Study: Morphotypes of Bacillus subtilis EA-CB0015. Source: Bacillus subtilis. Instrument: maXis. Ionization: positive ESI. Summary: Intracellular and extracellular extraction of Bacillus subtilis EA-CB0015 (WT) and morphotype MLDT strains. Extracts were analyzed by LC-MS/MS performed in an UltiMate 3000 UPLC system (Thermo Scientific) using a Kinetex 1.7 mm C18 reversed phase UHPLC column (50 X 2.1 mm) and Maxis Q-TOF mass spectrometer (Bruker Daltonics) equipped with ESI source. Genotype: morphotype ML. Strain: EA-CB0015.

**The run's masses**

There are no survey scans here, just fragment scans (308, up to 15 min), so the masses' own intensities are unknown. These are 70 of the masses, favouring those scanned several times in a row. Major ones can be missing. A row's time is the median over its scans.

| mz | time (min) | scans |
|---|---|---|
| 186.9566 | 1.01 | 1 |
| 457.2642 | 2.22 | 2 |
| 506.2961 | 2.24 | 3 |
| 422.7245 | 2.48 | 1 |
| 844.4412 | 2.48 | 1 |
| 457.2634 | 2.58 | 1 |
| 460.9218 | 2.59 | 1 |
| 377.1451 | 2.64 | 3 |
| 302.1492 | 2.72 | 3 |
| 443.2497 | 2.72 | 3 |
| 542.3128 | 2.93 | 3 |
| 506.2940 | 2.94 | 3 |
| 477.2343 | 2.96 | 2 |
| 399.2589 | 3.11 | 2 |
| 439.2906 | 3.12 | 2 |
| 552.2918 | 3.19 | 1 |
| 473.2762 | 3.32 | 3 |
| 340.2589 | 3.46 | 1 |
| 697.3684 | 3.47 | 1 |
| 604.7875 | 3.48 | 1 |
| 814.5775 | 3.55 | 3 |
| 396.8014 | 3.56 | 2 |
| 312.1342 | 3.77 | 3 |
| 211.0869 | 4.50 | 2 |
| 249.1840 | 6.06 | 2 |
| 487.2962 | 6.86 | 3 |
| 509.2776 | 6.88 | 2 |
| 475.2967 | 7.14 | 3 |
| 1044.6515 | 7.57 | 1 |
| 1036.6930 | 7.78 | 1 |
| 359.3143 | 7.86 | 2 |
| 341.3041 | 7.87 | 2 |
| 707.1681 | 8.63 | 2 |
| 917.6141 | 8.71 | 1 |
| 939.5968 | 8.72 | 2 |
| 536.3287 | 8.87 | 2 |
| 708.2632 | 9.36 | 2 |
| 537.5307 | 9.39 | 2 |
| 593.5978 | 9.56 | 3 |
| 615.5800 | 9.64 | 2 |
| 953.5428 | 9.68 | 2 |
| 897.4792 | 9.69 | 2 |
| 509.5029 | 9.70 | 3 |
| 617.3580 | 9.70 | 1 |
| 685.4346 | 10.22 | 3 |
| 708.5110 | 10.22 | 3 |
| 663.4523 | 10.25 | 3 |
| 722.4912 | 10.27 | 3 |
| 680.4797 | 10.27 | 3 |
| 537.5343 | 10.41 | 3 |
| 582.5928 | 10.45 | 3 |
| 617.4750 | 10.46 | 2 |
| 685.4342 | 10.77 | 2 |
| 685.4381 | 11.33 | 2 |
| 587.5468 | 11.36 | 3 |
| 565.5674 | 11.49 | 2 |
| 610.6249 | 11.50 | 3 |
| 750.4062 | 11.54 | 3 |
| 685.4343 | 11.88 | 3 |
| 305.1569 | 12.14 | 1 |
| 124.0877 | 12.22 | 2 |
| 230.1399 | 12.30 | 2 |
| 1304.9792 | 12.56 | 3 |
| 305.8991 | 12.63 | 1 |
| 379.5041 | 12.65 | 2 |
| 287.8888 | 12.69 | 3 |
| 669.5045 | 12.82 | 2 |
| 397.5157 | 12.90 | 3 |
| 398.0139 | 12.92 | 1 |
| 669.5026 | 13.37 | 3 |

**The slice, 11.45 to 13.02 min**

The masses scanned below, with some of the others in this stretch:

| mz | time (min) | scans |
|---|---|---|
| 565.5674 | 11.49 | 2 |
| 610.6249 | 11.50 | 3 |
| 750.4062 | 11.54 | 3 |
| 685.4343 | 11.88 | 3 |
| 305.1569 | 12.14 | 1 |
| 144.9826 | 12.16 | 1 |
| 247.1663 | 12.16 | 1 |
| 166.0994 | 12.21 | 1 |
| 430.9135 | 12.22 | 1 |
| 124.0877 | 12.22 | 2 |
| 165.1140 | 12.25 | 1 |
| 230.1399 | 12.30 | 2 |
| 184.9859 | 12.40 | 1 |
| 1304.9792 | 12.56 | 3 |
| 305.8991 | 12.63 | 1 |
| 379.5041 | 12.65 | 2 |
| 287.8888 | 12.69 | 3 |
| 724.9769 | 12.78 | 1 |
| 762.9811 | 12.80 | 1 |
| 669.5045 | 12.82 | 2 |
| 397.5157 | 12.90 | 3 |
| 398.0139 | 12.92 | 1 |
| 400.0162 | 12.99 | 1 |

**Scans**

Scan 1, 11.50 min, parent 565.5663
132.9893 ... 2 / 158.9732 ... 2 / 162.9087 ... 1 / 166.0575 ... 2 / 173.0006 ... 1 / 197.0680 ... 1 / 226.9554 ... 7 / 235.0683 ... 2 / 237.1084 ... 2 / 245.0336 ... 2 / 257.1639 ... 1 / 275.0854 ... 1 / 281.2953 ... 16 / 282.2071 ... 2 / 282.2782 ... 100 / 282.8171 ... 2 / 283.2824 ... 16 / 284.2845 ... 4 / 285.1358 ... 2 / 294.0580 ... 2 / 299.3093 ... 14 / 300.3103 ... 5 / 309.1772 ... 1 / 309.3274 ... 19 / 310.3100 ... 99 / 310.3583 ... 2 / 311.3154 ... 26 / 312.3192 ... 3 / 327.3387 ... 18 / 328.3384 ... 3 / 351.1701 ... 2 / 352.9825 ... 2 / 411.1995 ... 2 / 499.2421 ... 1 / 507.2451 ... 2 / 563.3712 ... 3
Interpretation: [M+H]+ of C36H72N2O2; probably N-[2-(hexadecanoylamino)ethyl]octadecanamide, CCCCCCCCCCCCCCCCCC(=O)NCCNC(=O)CCCCCCCCCCCCCCC or a near isomer.
Peak formulas, by exact mass:
  281.2953 C18H37N2+
  282.2782 C18H36NO+
  309.3274 C20H41N2+
  310.3100 C20H40NO+
  327.3387 C20H43N2O+

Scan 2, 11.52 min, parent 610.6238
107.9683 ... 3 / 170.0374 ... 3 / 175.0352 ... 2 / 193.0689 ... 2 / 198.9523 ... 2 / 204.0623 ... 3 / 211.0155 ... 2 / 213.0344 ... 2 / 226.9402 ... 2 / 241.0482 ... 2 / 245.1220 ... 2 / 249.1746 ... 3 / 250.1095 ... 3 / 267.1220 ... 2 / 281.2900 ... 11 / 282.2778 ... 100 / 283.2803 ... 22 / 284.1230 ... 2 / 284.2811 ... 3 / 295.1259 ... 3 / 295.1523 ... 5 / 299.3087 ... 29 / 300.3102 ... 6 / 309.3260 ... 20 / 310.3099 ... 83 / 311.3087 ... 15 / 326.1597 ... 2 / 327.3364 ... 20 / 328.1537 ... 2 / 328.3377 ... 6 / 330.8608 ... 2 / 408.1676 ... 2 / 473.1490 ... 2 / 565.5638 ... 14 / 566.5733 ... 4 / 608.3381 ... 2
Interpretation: Candidate ion formulas, none certain: C38H80N3O2+ 0.31.

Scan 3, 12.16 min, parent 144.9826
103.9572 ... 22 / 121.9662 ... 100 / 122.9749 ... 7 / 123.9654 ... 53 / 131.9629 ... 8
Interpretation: Reads as inorganic or metal-containing ion.

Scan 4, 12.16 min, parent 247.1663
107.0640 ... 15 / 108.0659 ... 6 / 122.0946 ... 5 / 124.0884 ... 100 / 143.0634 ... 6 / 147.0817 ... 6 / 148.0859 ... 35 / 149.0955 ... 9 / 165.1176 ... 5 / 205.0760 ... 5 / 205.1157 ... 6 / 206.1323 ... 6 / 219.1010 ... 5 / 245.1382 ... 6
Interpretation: Tentative composition C12H19N6+. This scan alone may not settle the call.
Peak formulas, by exact mass:
  124.0884 C6H10N3+
  148.0859 C8H10N3+ loss of C4H9N3

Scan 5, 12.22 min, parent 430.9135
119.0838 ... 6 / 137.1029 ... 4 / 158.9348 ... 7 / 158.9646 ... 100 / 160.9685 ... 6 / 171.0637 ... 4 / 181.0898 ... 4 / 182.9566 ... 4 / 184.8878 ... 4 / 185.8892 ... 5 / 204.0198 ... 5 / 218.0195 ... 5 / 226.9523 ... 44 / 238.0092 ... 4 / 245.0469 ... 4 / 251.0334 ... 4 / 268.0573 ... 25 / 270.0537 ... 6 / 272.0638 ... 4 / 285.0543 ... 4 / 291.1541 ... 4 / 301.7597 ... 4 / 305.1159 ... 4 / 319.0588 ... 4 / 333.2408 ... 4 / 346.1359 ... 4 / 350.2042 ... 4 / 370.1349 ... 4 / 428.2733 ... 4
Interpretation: Reads as salt cluster ion.

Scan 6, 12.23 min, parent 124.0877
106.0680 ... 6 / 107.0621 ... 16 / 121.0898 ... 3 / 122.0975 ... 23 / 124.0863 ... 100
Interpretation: Tentative composition C6H10N3+. This scan alone may not settle the call.

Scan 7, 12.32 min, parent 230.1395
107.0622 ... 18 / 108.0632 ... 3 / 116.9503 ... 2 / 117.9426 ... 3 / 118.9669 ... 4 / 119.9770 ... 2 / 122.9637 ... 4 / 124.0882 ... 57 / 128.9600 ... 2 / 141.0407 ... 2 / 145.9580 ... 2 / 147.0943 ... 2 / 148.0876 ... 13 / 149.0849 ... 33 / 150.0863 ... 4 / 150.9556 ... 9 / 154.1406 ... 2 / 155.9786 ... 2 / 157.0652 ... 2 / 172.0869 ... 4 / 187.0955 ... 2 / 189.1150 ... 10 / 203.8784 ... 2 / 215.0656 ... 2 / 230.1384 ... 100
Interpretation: Tentative composition C12H16N5+. This scan alone may not settle the call.
Peak formulas, by exact mass:
  124.0882 C6H10N3+
  148.0876 C8H10N3+ loss of C4H6N2
  172.0869 C10H10N3+ loss of C2H6N2
  189.1150 C10H13N4+ loss of C2H3N
  230.1384 C12H16N5+ precursor

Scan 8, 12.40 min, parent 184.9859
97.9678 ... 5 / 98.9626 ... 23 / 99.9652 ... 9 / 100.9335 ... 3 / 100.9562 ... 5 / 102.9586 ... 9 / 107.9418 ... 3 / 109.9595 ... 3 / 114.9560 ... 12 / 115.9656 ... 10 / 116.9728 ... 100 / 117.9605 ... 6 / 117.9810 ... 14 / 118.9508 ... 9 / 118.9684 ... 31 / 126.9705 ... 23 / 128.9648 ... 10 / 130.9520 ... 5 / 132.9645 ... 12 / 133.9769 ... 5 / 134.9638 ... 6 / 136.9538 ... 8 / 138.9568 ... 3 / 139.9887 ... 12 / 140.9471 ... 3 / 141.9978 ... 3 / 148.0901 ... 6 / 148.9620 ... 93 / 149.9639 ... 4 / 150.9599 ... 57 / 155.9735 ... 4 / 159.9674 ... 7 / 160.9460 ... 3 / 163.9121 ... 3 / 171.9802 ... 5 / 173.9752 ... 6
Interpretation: Reads as inorganic or metal-containing ion.

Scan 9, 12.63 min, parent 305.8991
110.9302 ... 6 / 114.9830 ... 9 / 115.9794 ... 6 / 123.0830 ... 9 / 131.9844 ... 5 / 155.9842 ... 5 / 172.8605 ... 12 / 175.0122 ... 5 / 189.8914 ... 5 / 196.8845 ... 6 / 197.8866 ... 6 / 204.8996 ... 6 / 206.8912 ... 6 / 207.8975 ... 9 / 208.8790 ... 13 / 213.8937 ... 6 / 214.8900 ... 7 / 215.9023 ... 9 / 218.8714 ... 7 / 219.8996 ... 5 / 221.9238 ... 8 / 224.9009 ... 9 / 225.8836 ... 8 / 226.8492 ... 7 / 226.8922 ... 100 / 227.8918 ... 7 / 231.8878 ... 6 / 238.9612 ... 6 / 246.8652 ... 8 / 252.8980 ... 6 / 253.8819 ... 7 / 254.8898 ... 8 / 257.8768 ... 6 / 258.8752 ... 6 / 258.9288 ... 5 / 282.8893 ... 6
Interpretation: Reads as inorganic or metal-containing ion. This scan alone may not settle the call.

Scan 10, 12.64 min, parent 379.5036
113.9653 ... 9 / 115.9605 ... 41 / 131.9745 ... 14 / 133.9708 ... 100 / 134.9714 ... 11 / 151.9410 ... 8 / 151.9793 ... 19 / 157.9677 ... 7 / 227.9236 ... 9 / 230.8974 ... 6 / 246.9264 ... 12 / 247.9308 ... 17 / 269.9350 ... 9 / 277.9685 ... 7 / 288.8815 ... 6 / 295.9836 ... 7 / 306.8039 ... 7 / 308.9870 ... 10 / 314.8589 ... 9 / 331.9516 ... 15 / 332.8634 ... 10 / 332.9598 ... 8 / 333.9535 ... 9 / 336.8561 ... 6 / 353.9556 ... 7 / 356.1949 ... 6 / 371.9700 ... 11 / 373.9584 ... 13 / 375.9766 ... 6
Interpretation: Reads as inorganic or metal-containing ion. This scan alone may not settle the call.

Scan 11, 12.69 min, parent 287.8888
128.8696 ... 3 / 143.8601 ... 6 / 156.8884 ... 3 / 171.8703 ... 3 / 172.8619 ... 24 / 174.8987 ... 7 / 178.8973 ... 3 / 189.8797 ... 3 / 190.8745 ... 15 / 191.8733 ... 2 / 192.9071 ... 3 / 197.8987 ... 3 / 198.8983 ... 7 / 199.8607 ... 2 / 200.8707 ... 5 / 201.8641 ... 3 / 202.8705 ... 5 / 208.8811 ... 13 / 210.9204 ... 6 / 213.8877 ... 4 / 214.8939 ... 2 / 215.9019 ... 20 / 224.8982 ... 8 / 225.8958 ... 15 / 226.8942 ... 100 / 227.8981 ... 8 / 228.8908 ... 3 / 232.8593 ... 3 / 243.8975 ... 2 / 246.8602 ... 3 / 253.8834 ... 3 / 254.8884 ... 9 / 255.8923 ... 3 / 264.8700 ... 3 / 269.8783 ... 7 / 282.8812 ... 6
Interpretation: Reads as inorganic or metal-containing ion.

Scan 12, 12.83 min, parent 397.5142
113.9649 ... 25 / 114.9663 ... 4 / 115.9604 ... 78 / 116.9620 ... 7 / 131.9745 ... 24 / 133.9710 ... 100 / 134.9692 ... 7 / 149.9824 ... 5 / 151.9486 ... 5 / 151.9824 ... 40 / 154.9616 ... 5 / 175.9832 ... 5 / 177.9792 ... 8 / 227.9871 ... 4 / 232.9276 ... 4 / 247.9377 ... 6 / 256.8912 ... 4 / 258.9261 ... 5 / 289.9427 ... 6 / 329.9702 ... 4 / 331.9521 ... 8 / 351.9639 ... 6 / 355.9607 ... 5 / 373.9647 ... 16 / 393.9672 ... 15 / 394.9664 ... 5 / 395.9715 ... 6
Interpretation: Reads as inorganic or metal-containing ion.

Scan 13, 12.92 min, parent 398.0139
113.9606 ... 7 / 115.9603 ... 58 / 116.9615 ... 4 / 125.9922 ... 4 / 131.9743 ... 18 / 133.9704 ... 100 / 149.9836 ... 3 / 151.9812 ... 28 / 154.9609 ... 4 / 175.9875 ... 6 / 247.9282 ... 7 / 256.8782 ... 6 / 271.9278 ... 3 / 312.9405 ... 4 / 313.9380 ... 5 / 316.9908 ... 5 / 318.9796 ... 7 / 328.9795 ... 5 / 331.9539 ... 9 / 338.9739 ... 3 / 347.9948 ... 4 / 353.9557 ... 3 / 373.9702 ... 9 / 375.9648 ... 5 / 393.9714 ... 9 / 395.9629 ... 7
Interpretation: Reads as inorganic or metal-containing ion.

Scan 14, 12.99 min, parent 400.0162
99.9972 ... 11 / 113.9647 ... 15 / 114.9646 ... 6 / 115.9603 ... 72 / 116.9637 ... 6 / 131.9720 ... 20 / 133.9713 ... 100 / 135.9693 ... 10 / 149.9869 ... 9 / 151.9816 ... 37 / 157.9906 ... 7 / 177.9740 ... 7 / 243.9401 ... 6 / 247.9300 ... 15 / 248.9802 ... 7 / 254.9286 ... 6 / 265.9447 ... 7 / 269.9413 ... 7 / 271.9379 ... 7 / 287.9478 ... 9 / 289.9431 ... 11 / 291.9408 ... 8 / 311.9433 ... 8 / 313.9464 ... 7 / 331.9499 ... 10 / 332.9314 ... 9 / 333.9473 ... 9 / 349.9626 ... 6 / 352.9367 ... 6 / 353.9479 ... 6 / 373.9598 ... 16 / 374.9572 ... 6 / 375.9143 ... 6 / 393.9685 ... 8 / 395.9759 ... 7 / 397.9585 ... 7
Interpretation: Reads as inorganic or metal-containing ion.

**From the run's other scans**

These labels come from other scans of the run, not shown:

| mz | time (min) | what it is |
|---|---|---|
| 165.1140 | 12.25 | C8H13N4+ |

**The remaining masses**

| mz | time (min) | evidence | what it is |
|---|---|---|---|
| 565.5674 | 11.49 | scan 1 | likely N-[2-(hexadecanoylamino)ethyl]octadecanamide or an isomer, C36H72N2O2 [M+H]+, usually a lab contaminant |
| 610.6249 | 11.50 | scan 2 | unknown |
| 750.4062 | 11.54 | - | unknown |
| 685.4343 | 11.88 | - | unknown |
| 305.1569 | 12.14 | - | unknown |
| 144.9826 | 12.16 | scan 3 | probably an inorganic or metal-containing ion |
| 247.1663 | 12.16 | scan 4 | tentatively C12H19N6+ |
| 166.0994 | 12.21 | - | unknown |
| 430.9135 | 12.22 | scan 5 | probably a salt cluster ion |
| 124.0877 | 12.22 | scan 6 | tentatively C6H10N3+ |
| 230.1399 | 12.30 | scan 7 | tentatively C12H16N5+ |
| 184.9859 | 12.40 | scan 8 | probably an inorganic or metal-containing ion |
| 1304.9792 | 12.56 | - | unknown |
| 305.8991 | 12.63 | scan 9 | probably an inorganic or metal-containing ion |
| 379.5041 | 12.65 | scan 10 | probably an inorganic or metal-containing ion |
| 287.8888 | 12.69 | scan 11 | probably an inorganic or metal-containing ion |
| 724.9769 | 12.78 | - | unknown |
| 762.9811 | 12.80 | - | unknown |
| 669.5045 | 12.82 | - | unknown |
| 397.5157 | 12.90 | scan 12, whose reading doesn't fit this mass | unknown |
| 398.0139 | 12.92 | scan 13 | probably an inorganic or metal-containing ion |
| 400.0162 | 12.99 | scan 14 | probably an inorganic or metal-containing ion |